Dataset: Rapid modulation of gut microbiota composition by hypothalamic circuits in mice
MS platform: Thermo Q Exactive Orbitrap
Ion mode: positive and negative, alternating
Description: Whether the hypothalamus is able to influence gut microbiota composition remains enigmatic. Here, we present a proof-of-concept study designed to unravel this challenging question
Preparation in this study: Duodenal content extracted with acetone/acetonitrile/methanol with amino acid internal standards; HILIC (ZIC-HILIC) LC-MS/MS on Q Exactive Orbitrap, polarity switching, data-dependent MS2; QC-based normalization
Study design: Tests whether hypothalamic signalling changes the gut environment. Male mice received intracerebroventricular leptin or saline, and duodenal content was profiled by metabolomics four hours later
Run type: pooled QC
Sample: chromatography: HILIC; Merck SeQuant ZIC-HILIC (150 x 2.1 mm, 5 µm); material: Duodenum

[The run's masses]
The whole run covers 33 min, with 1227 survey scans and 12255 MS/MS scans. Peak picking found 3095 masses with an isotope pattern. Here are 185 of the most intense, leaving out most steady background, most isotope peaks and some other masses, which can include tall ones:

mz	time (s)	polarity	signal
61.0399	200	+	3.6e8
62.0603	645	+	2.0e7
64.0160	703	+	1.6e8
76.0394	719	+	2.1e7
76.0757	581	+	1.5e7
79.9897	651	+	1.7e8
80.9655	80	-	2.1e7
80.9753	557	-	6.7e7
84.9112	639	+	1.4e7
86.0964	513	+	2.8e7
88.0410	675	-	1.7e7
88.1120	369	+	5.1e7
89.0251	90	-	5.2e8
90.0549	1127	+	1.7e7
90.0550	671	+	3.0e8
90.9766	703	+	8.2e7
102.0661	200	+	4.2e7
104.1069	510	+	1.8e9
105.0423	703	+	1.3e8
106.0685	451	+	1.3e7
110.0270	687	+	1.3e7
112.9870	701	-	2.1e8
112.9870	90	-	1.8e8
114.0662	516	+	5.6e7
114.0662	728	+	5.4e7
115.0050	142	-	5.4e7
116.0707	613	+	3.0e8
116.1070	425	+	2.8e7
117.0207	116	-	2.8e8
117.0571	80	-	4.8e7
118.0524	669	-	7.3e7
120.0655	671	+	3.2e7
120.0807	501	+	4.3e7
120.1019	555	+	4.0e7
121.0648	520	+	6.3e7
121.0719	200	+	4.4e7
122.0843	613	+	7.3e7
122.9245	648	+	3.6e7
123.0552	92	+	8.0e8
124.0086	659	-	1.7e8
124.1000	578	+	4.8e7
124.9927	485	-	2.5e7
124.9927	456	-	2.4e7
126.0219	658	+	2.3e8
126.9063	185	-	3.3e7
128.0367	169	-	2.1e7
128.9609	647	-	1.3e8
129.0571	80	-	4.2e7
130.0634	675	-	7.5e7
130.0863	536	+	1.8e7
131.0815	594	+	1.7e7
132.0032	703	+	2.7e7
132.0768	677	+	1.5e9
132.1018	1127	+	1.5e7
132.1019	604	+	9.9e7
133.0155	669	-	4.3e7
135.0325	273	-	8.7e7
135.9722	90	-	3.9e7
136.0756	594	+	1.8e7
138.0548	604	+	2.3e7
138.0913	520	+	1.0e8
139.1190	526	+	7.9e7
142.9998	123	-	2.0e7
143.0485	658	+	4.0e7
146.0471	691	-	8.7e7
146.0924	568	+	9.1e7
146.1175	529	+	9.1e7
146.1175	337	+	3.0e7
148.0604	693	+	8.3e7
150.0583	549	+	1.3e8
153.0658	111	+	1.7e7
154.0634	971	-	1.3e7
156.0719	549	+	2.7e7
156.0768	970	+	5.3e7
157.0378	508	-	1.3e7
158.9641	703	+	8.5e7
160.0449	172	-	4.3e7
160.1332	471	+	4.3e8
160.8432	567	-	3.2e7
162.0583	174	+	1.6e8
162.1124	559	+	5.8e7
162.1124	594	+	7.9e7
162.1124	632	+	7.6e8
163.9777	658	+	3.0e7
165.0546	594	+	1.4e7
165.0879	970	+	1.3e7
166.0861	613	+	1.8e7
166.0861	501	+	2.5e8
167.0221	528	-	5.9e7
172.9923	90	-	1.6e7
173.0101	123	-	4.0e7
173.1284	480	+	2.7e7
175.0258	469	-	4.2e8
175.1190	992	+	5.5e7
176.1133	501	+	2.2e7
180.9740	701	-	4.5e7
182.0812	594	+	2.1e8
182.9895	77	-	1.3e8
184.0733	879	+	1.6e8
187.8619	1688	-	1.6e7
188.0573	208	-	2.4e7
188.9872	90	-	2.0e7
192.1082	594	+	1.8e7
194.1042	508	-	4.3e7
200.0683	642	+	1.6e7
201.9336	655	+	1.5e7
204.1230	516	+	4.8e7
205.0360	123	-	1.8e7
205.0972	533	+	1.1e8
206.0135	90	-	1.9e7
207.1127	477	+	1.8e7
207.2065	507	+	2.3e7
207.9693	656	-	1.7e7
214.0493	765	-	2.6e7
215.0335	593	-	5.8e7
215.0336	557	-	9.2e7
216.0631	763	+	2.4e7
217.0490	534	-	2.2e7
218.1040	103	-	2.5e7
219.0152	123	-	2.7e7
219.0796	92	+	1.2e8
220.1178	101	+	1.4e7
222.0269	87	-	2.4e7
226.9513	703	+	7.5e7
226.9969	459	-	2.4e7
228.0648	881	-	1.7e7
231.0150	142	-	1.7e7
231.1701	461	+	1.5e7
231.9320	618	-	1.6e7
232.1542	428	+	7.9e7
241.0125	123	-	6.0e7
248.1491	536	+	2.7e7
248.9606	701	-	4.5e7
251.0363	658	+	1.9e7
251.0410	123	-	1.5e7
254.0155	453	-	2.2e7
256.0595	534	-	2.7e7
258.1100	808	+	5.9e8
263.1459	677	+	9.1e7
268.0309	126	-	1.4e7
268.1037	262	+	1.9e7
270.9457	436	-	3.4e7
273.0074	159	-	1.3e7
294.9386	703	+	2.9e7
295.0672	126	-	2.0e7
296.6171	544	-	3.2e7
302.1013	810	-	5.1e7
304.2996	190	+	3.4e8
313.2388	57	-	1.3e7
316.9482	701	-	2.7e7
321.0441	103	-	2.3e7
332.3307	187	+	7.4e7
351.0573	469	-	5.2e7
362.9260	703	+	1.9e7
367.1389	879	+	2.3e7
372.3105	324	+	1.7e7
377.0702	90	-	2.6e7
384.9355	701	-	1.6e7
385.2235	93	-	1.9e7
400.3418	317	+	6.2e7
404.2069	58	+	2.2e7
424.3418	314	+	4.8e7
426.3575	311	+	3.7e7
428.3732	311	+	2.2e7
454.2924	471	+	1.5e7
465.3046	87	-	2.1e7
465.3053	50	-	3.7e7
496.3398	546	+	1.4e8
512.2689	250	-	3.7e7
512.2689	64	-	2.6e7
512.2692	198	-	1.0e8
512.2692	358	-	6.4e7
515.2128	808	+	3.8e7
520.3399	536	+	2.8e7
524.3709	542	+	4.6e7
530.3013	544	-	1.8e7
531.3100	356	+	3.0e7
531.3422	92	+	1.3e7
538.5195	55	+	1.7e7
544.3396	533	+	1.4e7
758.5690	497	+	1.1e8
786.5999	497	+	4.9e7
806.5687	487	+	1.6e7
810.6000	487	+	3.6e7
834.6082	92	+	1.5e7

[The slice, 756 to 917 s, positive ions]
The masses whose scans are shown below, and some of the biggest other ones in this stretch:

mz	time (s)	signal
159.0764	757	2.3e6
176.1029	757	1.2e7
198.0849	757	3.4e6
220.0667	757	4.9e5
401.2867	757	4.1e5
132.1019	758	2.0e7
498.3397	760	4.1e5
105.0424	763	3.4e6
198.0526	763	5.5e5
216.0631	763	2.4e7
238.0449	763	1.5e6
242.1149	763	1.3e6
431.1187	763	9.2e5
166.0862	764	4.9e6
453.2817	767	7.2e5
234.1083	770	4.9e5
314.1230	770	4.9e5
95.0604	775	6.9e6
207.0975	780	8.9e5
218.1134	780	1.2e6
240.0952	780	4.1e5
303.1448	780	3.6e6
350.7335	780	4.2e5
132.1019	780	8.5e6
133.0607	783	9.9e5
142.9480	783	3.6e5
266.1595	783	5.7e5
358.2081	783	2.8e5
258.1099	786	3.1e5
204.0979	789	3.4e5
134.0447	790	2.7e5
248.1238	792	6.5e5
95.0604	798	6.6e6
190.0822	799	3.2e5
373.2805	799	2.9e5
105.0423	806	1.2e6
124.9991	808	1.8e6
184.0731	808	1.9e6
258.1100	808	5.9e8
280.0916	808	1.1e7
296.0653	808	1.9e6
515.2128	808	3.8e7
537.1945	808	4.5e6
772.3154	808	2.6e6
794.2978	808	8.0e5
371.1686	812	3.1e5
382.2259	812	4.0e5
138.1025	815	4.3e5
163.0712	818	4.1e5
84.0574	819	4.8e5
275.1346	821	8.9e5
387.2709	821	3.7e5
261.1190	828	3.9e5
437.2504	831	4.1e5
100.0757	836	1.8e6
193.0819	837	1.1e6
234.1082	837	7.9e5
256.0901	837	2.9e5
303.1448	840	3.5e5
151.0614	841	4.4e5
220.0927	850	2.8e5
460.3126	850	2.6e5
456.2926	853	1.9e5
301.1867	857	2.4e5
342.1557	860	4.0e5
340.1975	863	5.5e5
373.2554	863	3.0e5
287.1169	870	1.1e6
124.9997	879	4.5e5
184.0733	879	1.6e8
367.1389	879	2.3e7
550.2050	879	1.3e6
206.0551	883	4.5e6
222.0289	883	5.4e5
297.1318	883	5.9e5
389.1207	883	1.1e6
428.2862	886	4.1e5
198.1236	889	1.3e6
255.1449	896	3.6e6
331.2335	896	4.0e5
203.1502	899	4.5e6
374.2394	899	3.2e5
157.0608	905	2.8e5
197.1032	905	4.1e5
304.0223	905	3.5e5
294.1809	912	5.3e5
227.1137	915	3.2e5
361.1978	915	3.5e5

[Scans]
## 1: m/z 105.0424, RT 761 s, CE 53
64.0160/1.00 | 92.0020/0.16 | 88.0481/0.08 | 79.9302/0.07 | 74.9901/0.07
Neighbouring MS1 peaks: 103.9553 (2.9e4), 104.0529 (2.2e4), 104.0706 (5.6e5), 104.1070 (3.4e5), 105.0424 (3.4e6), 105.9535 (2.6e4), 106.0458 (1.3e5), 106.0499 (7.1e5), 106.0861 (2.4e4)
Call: Best ion formula, uncertain: C4H6N2Na+.
Assigned peaks: 64.0160 C2H3NNa+ (loss of C2H3N)

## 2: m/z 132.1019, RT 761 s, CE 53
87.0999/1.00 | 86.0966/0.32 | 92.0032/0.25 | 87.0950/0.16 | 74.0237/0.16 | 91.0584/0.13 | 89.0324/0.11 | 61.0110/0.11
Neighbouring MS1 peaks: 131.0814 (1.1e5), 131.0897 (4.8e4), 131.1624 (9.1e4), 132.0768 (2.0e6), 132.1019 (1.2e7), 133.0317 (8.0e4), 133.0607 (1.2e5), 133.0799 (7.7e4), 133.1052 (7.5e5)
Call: Likely formula C6H13NO2 ([M+H]+, ion C6H14NO2+). Some main peaks are unassigned, so the spectrum may be mixed.

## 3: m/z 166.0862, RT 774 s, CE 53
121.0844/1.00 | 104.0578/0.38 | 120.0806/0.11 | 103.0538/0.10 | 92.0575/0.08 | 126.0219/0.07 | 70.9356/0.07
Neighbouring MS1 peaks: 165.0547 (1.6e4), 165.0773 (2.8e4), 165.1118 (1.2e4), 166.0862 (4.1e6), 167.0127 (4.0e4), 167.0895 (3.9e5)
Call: Composition C9H12NO2+; not identified further. Some main peaks are unassigned, so the spectrum may be mixed.

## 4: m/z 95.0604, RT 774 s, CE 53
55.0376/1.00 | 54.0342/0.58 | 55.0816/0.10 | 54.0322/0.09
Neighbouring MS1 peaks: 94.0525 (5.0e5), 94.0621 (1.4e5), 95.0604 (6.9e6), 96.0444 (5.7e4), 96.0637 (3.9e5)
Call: Best ion formula, uncertain: C5H7N2+. Some main peaks are unassigned, so the spectrum may be mixed.

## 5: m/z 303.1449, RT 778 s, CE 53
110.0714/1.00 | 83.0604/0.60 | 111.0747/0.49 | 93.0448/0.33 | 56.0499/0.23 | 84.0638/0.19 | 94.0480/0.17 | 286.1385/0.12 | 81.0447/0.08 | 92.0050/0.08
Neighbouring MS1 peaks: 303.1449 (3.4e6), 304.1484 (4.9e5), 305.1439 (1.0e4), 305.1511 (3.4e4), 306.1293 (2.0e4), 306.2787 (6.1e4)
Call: Likely formula C15H18N4O3 ([M+H]+, ion C15H19N4O3+).
Assigned peaks: 56.0499 C3H6N+; 81.0447 C4H5N2+; 83.0604 C4H7N2+; 93.0448 C5H5N2+; 110.0714 C5H8N3+
Chance of each structure for C15H18N4O3 [M+H]+: 0.15 Histidinyl-Phenylalanine, NC(Cc1cnc[nH]1)C(=O)NC(Cc1ccccc1)C(=O)O; 0.85 something else

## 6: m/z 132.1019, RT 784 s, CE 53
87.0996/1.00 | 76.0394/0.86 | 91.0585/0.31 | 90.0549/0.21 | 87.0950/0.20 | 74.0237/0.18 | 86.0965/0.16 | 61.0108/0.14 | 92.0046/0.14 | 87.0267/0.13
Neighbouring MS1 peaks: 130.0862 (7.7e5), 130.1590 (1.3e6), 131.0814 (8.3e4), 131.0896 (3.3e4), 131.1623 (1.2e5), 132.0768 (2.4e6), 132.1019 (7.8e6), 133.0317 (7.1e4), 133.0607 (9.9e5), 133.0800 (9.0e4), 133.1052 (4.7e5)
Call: Likely formula C6H13NO2 ([M+H]+, ion C6H14NO2+). Some main peaks are unassigned, so the spectrum may be mixed.

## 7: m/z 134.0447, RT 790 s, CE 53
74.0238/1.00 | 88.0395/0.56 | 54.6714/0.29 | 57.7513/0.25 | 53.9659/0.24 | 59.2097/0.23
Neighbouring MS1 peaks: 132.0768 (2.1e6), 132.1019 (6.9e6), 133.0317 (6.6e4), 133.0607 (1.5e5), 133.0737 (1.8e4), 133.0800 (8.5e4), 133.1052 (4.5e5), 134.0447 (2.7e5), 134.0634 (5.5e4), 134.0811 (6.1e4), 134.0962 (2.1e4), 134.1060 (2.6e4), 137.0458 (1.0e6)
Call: Tentatively Aspartic acid, NC(CC(=O)O)C(=O)O or a related isomer (C4H7NO4, [M+H]+). Likely class: Carboxylic acids and derivatives.
Assigned peaks: 74.0238 C2H4NO2+ (loss of C2H4O2); 88.0395 C3H6NO2+ (loss of CH2O2)
Chance of each structure for C4H7NO4 [M+H]+: 0.48 Aspartic acid, NC(CC(=O)O)C(=O)O; 0.05 3-[formyl(hydroxy)amino]propanoic acid, O=CN(O)CCC(=O)O; 0.04 Iminodiacetic acid, O=C(O)CNCC(=O)O; 0.43 something else

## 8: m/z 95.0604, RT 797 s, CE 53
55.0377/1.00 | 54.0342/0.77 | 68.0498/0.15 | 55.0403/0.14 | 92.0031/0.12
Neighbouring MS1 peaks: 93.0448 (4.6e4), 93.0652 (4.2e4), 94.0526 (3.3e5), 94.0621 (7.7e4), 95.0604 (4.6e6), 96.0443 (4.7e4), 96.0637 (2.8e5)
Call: Composition C5H7N2+; not identified further. Some main peaks are unassigned, so the spectrum may be mixed.

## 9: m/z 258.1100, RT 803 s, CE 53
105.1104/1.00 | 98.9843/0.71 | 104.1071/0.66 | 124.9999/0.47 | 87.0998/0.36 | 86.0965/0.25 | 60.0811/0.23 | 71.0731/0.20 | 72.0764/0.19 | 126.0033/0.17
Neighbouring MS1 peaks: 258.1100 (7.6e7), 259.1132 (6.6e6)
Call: Composition C8H21NO6P+; not identified further. Likely class: Glycerophospholipids.
Assigned peaks: 60.0811 C3H10N+; 86.0965 C5H12N+; 98.9843 H4O4P+; 104.1071 C5H14NO+; 124.9999 C2H6O4P+

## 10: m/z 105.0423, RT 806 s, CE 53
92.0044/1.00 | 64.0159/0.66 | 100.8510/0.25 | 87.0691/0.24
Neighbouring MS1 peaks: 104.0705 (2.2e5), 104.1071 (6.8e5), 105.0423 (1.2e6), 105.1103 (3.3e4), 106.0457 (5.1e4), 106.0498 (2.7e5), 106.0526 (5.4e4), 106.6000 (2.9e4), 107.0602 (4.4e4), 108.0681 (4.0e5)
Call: Best ion formula, uncertain: C4H6N2Na+. A better scan would help confirm this. Some main peaks are unassigned, so the spectrum may be mixed.

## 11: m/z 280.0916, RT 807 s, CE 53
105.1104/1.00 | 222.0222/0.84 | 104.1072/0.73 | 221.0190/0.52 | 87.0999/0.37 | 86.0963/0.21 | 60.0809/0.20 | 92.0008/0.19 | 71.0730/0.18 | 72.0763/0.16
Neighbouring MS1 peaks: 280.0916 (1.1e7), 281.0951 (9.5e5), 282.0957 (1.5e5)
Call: Elutes with scan 9, and the two masses fit one molecule, C8H20NO6P, as [M+H]+ there and [M+Na]+ here. That would make the ion C8H20NNaO6P+.

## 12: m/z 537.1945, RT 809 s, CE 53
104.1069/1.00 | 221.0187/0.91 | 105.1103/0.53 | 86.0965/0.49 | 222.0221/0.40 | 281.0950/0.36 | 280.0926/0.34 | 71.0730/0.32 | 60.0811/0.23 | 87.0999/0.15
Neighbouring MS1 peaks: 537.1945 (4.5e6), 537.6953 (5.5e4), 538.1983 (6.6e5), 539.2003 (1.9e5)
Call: Comes out with scan 9, and together they fit one molecule, C8H20NO6P, as [M+H]+ there and [2M+Na]+ here. Likely Glycero-3-phosphocholine, C[N+](C)(C)CCOP(=O)([O-])OCC(O)CO (C8H20NO6P, [2M+Na]+). Likely class: Glycerophospholipids. This ion alone may not settle the call.
Assigned peaks: 60.0811 C3H10N+ protonated trimethylamine; 86.0965 C5H12N+; 104.1069 C5H14NO+ choline; 280.0926 C8H20NNaO6P+

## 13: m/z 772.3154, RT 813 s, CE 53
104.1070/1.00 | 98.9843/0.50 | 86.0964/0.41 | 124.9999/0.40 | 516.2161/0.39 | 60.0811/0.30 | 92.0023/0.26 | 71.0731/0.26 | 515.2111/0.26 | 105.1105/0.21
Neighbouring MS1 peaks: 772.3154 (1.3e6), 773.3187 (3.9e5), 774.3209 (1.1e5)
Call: Small ions: 104.1070 C5H14NO+, 86.0964 C5H12N+, 60.0811 C3H10N+. Commonly read as 104.1070 (choline), though other structures fit.

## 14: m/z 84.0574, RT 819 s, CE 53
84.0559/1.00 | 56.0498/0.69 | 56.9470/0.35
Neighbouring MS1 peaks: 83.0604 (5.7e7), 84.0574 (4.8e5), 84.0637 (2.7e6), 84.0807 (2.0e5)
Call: Likely formula C3H5N3 ([M+H]+, ion C3H6N3+). The spectrum may be mixed.

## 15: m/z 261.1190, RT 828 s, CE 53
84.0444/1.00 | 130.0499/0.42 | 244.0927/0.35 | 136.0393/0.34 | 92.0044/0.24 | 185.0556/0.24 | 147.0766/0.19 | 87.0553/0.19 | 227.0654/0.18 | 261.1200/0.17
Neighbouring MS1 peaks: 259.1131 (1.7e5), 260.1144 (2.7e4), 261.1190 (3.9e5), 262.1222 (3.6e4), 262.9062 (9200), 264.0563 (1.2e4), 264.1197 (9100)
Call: Tentatively Asn-Gln, NC(=O)CCC(NC(=O)C(N)CC(N)=O)C(=O)O or a related isomer (C9H16N4O5, [M+H]+).
Assigned peaks: 84.0444 C4H6NO+; 87.0553 C3H7N2O+; 130.0499 C5H8NO3+; 136.0393 C7H6NO2+; 147.0766 C5H11N2O3+; 185.0556 C7H9N2O4+ (loss of C2H8N2O); 244.0927 C9H14N3O5+ (loss of NH3); 261.1200 C9H17N4O5+ precursor

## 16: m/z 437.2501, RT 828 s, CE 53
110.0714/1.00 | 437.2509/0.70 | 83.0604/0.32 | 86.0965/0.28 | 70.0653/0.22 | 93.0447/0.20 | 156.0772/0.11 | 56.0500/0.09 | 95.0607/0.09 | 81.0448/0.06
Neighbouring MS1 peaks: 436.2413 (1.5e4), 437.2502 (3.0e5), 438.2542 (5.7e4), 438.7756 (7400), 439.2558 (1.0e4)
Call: Likely formula C20H32N6O5 ([M+H]+, ion C20H33N6O5+). Likely class: Polypeptides.
Assigned peaks: 56.0500 C3H6N+; 70.0653 C4H8N+; 81.0448 C4H5N2+; 83.0604 C4H7N2+; 86.0965 C5H12N+; 93.0447 C5H5N2+; 95.0607 C5H7N2+; 110.0714 C5H8N3+; 156.0772 C6H10N3O2+; 437.2509 C20H33N6O5+ precursor
Chance of each structure for C20H32N6O5 [M+H]+: 0.09 CC(C)CC(N)C(=O)NC(C)C(=O)NC(Cc1cnc[nH]1)C(=O)N1CCCC1C(=O)O (in silico); 0.04 CCC(C)C(N)C(=O)NC(C)C(=O)NC(Cc1cnc[nH]1)C(=O)N1CCCC1C(=O)O (in silico); 0.87 something else

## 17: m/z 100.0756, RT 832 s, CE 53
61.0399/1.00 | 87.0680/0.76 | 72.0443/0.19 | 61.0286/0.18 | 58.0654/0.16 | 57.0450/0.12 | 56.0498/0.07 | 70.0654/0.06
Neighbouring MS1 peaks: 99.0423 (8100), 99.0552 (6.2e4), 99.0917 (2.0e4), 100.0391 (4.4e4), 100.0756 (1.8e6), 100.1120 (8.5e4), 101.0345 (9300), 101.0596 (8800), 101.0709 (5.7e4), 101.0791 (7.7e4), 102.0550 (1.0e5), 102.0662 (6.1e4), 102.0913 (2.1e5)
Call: Composition C5H10NO+; not identified further. Some main peaks are unassigned, so the spectrum may be mixed.

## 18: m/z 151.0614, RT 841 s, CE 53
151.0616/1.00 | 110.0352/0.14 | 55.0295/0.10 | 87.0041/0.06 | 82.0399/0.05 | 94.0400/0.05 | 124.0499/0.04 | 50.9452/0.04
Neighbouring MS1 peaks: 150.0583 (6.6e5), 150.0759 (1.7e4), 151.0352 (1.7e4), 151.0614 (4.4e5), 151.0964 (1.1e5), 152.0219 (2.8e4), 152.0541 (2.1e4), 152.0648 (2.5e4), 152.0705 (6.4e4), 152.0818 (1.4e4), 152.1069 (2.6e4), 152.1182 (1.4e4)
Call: Composition C6H7N4O+; not identified further. A better scan would help confirm this.
Assigned peaks: 55.0295 C2H3N2+ (loss of C4H4N2O); 82.0399 C3H4N3+ (loss of C3H3NO); 94.0400 C4H4N3+ (loss of C2H3NO); 110.0352 C4H4N3O+ (loss of C2H3N); 124.0499 C5H6N3O+ (loss of HCN); 151.0616 C6H7N4O+ precursor

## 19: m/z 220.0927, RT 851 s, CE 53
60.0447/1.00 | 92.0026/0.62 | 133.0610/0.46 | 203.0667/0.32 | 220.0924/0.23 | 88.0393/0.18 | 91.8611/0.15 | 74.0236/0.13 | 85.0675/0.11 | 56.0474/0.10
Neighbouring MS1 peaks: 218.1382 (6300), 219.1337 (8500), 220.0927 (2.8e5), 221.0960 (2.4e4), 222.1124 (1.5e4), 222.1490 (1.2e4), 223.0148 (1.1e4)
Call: Likely formula C7H13N3O5 ([M+H]+, ion C7H14N3O5+).
Assigned peaks: 60.0447 C2H6NO+; 74.0236 C2H4NO2+; 88.0393 C3H6NO2+; 133.0610 C4H9N2O3+ (loss of C3H5NO2); 203.0667 C7H11N2O5+ (loss of NH3); 220.0924 C7H14N3O5+ precursor
Chance of each structure for C7H13N3O5 [M+H]+: 0.44 Ser-Asn, NC(=O)CC(NC(=O)C(N)CO)C(=O)O; 0.56 something else

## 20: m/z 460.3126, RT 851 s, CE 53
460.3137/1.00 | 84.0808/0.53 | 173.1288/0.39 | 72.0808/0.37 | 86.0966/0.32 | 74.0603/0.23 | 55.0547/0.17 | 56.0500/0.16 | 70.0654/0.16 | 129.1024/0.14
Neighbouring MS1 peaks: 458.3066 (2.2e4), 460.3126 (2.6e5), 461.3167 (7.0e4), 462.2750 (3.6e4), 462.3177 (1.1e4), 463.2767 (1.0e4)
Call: Likely formula C21H41N5O6 ([M+H]+, ion C21H42N5O6+). Likely class: Polypeptides.
Assigned peaks: 55.0547 C4H7+; 56.0500 C3H6N+; 70.0654 C4H8N+; 72.0808 C4H10N+; 74.0603 C3H8NO+; 84.0808 C5H10N+; 86.0966 C5H12N+; 129.1024 C6H13N2O+; 173.1288 C8H17N2O2+; 460.3137 C21H42N5O6+ precursor

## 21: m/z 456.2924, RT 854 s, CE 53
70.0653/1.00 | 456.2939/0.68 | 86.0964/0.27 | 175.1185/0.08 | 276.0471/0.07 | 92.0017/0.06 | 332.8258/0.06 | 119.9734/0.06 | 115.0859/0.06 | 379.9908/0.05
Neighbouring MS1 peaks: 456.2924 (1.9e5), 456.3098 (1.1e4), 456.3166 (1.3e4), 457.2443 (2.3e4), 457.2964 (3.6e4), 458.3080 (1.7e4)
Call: Likely formula C20H37N7O5 ([M+H]+, ion C20H38N7O5+).
Assigned peaks: 70.0653 C4H8N+; 86.0964 C5H12N+; 115.0859 C5H11N2O+; 175.1185 C6H15N4O2+; 456.2939 C20H38N7O5+ precursor

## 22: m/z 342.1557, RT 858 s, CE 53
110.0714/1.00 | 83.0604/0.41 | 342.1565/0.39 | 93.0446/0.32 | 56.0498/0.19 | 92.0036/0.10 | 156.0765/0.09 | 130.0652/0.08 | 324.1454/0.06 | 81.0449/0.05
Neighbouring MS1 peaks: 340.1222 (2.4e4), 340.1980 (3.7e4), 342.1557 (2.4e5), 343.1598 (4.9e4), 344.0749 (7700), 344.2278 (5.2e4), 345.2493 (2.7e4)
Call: Composition C17H20N5O3+; not identified further.
Assigned peaks: 56.0498 C3H6N+; 81.0449 C4H5N2+; 83.0604 C4H7N2+; 93.0446 C5H5N2+; 110.0714 C5H8N3+; 130.0652 C9H8N+; 156.0765 C6H10N3O2+; 324.1454 C17H18N5O2+ (loss of H2O); 342.1565 C17H20N5O3+ precursor

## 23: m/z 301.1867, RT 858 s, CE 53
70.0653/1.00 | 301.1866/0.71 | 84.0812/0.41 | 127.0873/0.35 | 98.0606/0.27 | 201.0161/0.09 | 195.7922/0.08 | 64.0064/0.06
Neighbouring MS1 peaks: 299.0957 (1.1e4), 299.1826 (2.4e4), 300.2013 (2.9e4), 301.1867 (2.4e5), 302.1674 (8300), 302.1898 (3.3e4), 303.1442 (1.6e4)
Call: Likely formula C13H24N4O4 ([M+H]+, ion C13H25N4O4+).
Assigned peaks: 70.0653 C4H8N+; 84.0812 C5H10N+; 98.0606 C5H8NO+; 127.0873 C6H11N2O+; 301.1866 C13H25N4O4+ precursor
Chance of each structure for C13H24N4O4 [M+H]+: 0.10 glycylprolyllysine, NCCCCC(NC(=O)C1CCCN1C(=O)CN)C(=O)O; 0.90 something else

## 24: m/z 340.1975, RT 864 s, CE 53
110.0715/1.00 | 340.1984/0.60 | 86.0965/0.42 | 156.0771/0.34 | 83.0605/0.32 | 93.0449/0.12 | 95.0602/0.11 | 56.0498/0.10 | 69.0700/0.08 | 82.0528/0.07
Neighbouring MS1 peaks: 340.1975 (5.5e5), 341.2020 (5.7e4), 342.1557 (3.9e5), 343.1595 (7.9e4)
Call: Likely formula C15H25N5O4 ([M+H]+, ion C15H26N5O4+).
Assigned peaks: 56.0498 C3H6N+; 69.0700 C5H9+; 83.0605 C4H7N2+; 86.0965 C5H12N+; 93.0449 C5H5N2+; 95.0602 C5H7N2+; 110.0715 C5H8N3+; 156.0771 C6H10N3O2+; 340.1984 C15H26N5O4+ precursor
Chance of each structure for C15H25N5O4 [M+H]+: 0.46 CCC(C)C(NC(=O)C(C)N)C(=O)NC(Cc1cnc[nH]1)C(=O)O; 0.05 CC(C)CC(NC(=O)C(C)N)C(=O)NC(Cc1cnc[nH]1)C(=O)O; 0.49 something else

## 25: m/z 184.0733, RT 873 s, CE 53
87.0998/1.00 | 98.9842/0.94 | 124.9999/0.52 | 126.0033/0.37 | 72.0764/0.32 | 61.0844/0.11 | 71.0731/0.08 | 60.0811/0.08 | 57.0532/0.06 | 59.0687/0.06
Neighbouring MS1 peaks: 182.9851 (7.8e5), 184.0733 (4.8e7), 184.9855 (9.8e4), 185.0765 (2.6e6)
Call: Composition C5H15NO4P+; not identified further. Some main peaks are unassigned, so the spectrum may be mixed.

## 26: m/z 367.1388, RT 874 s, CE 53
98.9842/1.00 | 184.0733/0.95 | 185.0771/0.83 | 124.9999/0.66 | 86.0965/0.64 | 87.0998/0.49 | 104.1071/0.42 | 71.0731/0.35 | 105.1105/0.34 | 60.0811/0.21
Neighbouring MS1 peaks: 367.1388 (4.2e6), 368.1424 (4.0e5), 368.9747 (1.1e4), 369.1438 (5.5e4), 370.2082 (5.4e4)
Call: Elutes with scan 25, and the two masses fit one molecule, C5H14NO4P, as [M+H]+ there and [2M+H]+ here. That would make the ion C10H29N2O8P2+.
Assigned peaks: 60.0811 C3H10N+; 86.0965 C5H12N+; 98.9842 H4O4P+; 104.1071 C5H14NO+; 124.9999 C2H6O4P+; 184.0733 C5H15NO4P+

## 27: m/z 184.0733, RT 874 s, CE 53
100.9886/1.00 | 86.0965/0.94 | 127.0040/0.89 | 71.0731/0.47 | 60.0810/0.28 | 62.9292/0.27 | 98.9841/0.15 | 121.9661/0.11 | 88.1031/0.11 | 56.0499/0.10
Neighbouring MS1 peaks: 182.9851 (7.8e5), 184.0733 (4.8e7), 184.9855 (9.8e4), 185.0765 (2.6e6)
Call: Composition C5H15NO4P+; not identified further.

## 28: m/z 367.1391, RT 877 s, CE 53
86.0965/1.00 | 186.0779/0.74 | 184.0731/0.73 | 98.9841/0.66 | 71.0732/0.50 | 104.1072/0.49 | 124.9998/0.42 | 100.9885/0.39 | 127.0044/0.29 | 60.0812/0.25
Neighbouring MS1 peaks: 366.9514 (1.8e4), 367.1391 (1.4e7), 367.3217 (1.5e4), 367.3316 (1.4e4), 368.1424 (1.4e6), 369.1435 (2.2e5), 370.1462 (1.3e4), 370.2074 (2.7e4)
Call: Comes out with scan 25, and together they fit one molecule, C5H14NO4P, as [M+H]+ there and [2M+H]+ here. The ion is then C10H29N2O8P2+.
Assigned peaks: 60.0812 C3H10N+; 86.0965 C5H12N+; 98.9841 H4O4P+; 104.1072 C5H14NO+; 124.9998 C2H6O4P+; 184.0731 C5H15NO4P+

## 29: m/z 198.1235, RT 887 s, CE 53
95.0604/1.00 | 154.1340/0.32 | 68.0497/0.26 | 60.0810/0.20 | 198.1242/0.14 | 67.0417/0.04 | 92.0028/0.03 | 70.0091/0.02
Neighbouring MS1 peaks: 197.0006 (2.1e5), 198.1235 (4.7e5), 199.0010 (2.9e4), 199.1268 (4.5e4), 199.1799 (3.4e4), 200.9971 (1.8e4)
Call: Composition C9H16N3O2+; not identified further.
Assigned peaks: 60.0810 C3H10N+; 68.0497 C4H6N+; 95.0604 C5H7N2+; 154.1340 C8H16N3+ (loss of CO2); 198.1242 C9H16N3O2+ precursor

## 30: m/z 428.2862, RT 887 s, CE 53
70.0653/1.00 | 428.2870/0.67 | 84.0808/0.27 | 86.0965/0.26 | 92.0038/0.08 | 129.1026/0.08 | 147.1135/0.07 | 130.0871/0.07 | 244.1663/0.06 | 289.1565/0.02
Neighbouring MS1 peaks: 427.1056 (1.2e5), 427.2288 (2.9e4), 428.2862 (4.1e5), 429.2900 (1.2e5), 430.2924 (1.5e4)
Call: Likely formula C20H37N5O5 ([M+H]+, ion C20H38N5O5+).
Assigned peaks: 70.0653 C4H8N+; 84.0808 C5H10N+; 86.0965 C5H12N+; 129.1026 C6H13N2O+; 130.0871 C6H12NO2+; 147.1135 C6H15N2O2+; 244.1663 C11H22N3O3+; 428.2870 C20H38N5O5+ precursor

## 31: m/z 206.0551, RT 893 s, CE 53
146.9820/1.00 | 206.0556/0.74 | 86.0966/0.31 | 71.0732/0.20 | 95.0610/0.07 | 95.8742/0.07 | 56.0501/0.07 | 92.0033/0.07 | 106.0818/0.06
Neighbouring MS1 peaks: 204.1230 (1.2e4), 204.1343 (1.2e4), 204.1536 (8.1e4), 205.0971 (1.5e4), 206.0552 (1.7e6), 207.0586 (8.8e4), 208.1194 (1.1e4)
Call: This mass peaks at the same time as that of scan 25, and the two masses fit one molecule, C5H14NO4P, as [M+H]+ there and [M+Na]+ here. Likely Phosphocholine, C[N+](C)(C)CCOP(=O)([O-])O (C5H14NO4P, [M+Na]+). Likely class: Organic phosphoric acids and derivatives.
Assigned peaks: 56.0501 C3H6N+; 86.0966 C5H12N+; 146.9820 C2H5NaO4P+ (loss of C3H9N); 206.0556 C5H14NNaO4P+ precursor
Chance of each structure for C5H14NO4P [M+Na]+: 0.87 Phosphocholine, C[N+](C)(C)CCOP(=O)([O-])O; 0.13 something else

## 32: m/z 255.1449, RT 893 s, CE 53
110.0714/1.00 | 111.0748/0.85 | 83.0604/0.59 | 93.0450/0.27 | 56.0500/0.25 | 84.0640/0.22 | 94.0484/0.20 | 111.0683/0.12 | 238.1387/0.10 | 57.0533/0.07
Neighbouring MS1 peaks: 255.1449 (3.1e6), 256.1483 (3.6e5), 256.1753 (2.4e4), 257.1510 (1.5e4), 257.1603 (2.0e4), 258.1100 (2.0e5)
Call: Tentatively valylhistidine, CC(C)C(N)C(=O)NC(Cc1cnc[nH]1)C(=O)O or a related isomer (C11H18N4O3, [M+H]+).
Assigned peaks: 56.0500 C3H6N+; 83.0604 C4H7N2+; 93.0450 C5H5N2+; 110.0714 C5H8N3+

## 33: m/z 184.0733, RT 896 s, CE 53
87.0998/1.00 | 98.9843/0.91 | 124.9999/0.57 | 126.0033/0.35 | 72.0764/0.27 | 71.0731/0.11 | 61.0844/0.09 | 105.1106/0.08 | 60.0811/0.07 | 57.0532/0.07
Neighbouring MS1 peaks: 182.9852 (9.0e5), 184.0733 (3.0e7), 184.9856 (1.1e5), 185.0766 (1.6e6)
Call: Appears at about the same time as scan 31, and together they fit one molecule, C5H14NO4P, as [M+Na]+ there and [M+H]+ here. So this ion is probably C5H15NO4P+.

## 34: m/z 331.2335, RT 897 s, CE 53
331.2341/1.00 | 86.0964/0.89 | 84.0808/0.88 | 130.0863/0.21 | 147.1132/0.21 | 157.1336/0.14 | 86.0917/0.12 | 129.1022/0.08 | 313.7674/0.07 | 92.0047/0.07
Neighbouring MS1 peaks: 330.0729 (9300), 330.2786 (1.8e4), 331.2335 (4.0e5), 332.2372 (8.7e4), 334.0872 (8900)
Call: Best ion formula, uncertain: C15H31N4O4+.
Assigned peaks: 84.0808 C5H10N+; 86.0964 C5H12N+; 129.1022 C6H13N2O+; 130.0863 C6H12NO2+; 147.1132 C6H15N2O2+; 157.1336 C8H17N2O+; 331.2341 C15H31N4O4+ precursor
Chance of each structure for C15H30N4O4 [M+H]+: 0.13 alanylleucyllysine, CC(C)CC(NC(=O)C(C)N)C(=O)NC(CCCCN)C(=O)O; 0.11 alanylisoleucyllysine, CCC(C)C(NC(=O)C(C)N)C(=O)NC(CCCCN)C(=O)O; 0.05 isoleucylalanyllysine, CCC(C)C(N)C(=O)NC(C)C(=O)NC(CCCCN)C(=O)O; 0.04 leucylalanyllysine, CC(C)CC(N)C(=O)NC(C)C(=O)NC(CCCCN)C(=O)O; 0.67 something else

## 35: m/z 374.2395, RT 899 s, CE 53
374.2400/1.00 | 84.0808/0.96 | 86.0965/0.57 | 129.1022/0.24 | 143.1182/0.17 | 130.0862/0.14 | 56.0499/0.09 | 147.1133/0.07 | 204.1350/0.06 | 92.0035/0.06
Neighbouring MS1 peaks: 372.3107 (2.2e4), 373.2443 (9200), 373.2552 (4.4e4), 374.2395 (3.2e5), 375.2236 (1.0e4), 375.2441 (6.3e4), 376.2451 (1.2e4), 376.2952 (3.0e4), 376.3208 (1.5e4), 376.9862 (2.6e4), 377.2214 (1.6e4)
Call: Likely formula C16H31N5O5 ([M+H]+, ion C16H32N5O5+).
Assigned peaks: 56.0499 C3H6N+; 84.0808 C5H10N+; 86.0965 C5H12N+; 129.1022 C6H13N2O+; 130.0862 C6H12NO2+; 143.1182 C7H15N2O+; 147.1133 C6H15N2O2+; 204.1350 C8H18N3O3+; 374.2400 C16H32N5O5+ precursor

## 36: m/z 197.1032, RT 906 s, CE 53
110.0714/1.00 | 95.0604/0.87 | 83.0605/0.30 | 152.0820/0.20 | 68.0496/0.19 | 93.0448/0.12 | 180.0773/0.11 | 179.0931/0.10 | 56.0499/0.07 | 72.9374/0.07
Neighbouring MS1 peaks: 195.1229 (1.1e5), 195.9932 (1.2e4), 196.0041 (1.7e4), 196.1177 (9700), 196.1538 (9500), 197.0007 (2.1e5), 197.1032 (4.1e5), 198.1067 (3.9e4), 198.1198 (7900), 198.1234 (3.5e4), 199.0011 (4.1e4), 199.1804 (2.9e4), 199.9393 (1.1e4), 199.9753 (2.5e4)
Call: Likely formula C8H12N4O2 ([M+H]+, ion C8H13N4O2+). Likely class: Carboxylic acids and derivatives.
Assigned peaks: 56.0499 C3H6N+; 68.0496 C4H6N+; 83.0605 C4H7N2+; 93.0448 C5H5N2+; 95.0604 C5H7N2+; 110.0714 C5H8N3+ (loss of C3H5NO2); 152.0820 C7H10N3O+ (loss of CH3NO); 179.0931 C8H11N4O+ (loss of H2O); 180.0773 C8H10N3O2+ (loss of NH3)
Chance of each structure for C8H12N4O2 [M+H]+: 0.43 2-acetamido-3-(1H-imidazol-5-yl)propanamide, CC(=O)NC(Cc1cnc[nH]1)C(N)=O; 0.32 N-acetyl-2-amino-3-(1H-imidazol-5-yl)propanamide, CC(=O)NC(=O)C(N)Cc1cnc[nH]1; 0.25 something else

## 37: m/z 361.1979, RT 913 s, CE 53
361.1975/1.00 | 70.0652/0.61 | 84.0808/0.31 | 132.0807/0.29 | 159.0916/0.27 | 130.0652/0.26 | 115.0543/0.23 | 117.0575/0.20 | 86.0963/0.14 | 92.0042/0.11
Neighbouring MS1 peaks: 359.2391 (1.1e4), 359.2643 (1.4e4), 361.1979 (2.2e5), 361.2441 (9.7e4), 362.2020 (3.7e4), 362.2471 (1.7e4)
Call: Likely formula C17H24N6O3 ([M+H]+, ion C17H25N6O3+).
Assigned peaks: 70.0652 C4H8N+; 84.0808 C5H10N+; 86.0963 C5H12N+; 115.0543 C9H7+; 117.0575 C8H7N+•; 130.0652 C9H8N+; 132.0807 C9H10N+; 159.0916 C10H11N2+; 361.1975 C17H25N6O3+ precursor
Chance of each structure for C17H24N6O3 [M+H]+: 0.48 tryptophylarginine, NC(N)=NCCCC(NC(=O)C(N)Cc1c[nH]c2ccccc12)C(=O)O; 0.06 N=C(N)NCCCC(N)C(=O)NC(Cc1c[nH]c2ccccc12)C(=O)O; 0.46 something else

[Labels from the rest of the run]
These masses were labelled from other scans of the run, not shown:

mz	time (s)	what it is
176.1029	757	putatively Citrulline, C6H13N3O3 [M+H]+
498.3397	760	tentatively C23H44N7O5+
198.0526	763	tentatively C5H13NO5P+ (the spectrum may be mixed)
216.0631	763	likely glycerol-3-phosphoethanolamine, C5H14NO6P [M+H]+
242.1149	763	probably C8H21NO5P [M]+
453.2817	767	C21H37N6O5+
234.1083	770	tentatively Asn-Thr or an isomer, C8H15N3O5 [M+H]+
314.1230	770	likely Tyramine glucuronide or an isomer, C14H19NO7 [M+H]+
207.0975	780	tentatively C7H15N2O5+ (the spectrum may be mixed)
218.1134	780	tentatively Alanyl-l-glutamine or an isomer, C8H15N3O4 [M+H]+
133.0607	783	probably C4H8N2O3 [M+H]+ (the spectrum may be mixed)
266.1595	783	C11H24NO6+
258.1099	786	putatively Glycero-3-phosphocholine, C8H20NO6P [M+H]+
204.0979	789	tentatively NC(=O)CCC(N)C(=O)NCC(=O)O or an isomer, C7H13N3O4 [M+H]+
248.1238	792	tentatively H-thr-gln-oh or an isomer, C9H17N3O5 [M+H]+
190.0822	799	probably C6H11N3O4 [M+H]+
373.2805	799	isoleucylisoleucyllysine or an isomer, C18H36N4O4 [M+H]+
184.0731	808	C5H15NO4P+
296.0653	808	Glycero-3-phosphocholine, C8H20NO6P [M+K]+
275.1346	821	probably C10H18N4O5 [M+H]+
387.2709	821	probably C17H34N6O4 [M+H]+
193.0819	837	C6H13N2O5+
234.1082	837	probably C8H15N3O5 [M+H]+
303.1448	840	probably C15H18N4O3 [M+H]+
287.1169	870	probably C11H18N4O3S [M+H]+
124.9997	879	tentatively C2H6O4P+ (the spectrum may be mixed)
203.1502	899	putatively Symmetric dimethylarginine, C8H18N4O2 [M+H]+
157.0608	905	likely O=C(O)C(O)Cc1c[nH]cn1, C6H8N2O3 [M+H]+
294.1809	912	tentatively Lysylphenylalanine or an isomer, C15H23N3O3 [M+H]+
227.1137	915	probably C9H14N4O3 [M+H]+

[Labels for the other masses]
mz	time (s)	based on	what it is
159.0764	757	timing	probably [M+H-NH3]+ of the molecule that gives 176.1029 (putatively Citrulline)
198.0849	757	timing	probably [M+Na]+ of the molecule that gives 176.1029 (putatively Citrulline)
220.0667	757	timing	probably [M+2Na-H]+ of the molecule that gives 176.1029 (putatively Citrulline)
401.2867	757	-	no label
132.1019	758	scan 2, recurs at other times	probably C6H13NO2 [M+H]+ (the spectrum may be mixed) (perhaps background, or a peak's tail)
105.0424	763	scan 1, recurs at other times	tentatively C4H6N2Na+ (perhaps background, or a peak's tail)
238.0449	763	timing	probably [M+Na]+ of the molecule that gives 216.0631 (likely glycerol-3-phosphoethanolamine)
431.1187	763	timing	probably [2M+H]+ of the molecule that gives 216.0631 (likely glycerol-3-phosphoethanolamine)
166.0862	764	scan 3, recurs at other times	probably C9H12NO2+ (the spectrum may be mixed) (perhaps background, or a peak's tail)
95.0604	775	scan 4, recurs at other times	tentatively C5H7N2+ (the spectrum may be mixed) (perhaps background, or a peak's tail)
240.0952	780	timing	probably [M+Na]+ of the molecule that gives 218.1134 (tentatively Alanyl-l-glutamine or an isomer)
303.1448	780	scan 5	probably C15H18N4O3 [M+H]+
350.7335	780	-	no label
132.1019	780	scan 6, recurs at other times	probably C6H13NO2 [M+H]+ (the spectrum may be mixed) (perhaps background, or a peak's tail)
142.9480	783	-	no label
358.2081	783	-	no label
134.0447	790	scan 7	tentatively Aspartic acid or an isomer, C4H7NO4 [M+H]+
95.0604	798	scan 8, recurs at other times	probably C5H7N2+ (the spectrum may be mixed) (perhaps background, or a peak's tail)
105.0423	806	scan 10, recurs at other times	tentatively C4H6N2Na+ (the spectrum may be mixed) (perhaps background, or a peak's tail)
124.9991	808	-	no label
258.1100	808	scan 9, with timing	probably [M+H]+ of the molecule that gives 296.0653 (Glycero-3-phosphocholine)
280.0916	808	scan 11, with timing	probably [M+Na]+ of the molecule that gives 296.0653 (Glycero-3-phosphocholine)
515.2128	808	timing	probably [2M+H]+ of the molecule that gives 296.0653 (Glycero-3-phosphocholine)
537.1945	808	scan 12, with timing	probably [2M+Na]+ of the molecule that gives 296.0653 (Glycero-3-phosphocholine)
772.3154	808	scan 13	no label
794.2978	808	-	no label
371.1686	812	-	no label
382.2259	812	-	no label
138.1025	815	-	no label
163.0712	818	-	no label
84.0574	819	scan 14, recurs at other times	probably C3H5N3 [M+H]+ (the spectrum may be mixed) (perhaps background, or a peak's tail)
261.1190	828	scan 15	tentatively Asn-Gln or an isomer, C9H16N4O5 [M+H]+
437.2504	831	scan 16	probably C20H32N6O5 [M+H]+
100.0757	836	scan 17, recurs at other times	probably C5H10NO+ (the spectrum may be mixed) (perhaps background, or a peak's tail)
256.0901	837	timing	probably [M+Na]+ of the molecule that gives 234.1082 (C8H15N3O5)
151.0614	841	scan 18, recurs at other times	probably C6H7N4O+ (perhaps background, or a peak's tail)
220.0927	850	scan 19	probably C7H13N3O5 [M+H]+
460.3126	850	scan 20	probably C21H41N5O6 [M+H]+
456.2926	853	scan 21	probably C20H37N7O5 [M+H]+
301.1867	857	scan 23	probably C13H24N4O4 [M+H]+
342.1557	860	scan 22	C17H20N5O3+
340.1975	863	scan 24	probably C15H25N5O4 [M+H]+
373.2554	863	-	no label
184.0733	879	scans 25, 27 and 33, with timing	probably [M+H]+ of the molecule that gives 206.0551 (likely Phosphocholine)
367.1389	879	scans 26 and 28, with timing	probably [2M+H]+ of the molecule that gives 206.0551 (likely Phosphocholine)
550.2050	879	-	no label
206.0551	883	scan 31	likely Phosphocholine, C5H14NO4P [M+Na]+
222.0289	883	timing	probably [M+K]+ of the molecule that gives 206.0551 (likely Phosphocholine)
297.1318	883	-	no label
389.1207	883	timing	probably [2M+Na]+ of the molecule that gives 206.0551 (likely Phosphocholine)
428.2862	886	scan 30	probably C20H37N5O5 [M+H]+
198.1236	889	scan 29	C9H16N3O2+
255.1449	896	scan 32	tentatively valylhistidine or an isomer, C11H18N4O3 [M+H]+
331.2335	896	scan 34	tentatively C15H31N4O4+
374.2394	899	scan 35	probably C16H31N5O5 [M+H]+
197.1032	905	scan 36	probably C8H12N4O2 [M+H]+
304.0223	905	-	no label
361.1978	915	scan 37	probably C17H24N6O3 [M+H]+

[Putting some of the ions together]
- At 757 s, 4 masses probably come from one molecule, putatively Citrulline (C6H13N3O3): 176.1029 [M+H]+, 198.0849 [M+Na]+, 220.0667 [M+2Na-H]+ and 159.0764 [M+H-NH3]+.
- At 763 s, 3 masses probably come from one molecule, likely glycerol-3-phosphoethanolamine (C5H14NO6P): 216.0631 [M+H]+, 238.0449 [M+Na]+ and 431.1187 [2M+H]+.
- At 780 s, 2 masses probably come from one molecule, tentatively Alanyl-l-glutamine or an isomer (C8H15N3O4): 218.1134 [M+H]+ and 240.0952 [M+Na]+.
- At 808 s, 5 masses probably come from one molecule, Glycero-3-phosphocholine (C8H20NO6P): 296.0653 [M+K]+, 258.1100 [M+H]+, 280.0916 [M+Na]+, 515.2128 [2M+H]+ and 537.1945 [2M+Na]+.
- At 837 s, 2 masses probably come from one molecule, C8H15N3O5: 234.1082 [M+H]+ and 256.0901 [M+Na]+.
- At 883 s, 5 masses probably come from one molecule, likely Phosphocholine (C5H14NO4P): 206.0551 [M+Na]+, 184.0733 [M+H]+, 222.0289 [M+K]+, 367.1389 [2M+H]+ and 389.1207 [2M+Na]+.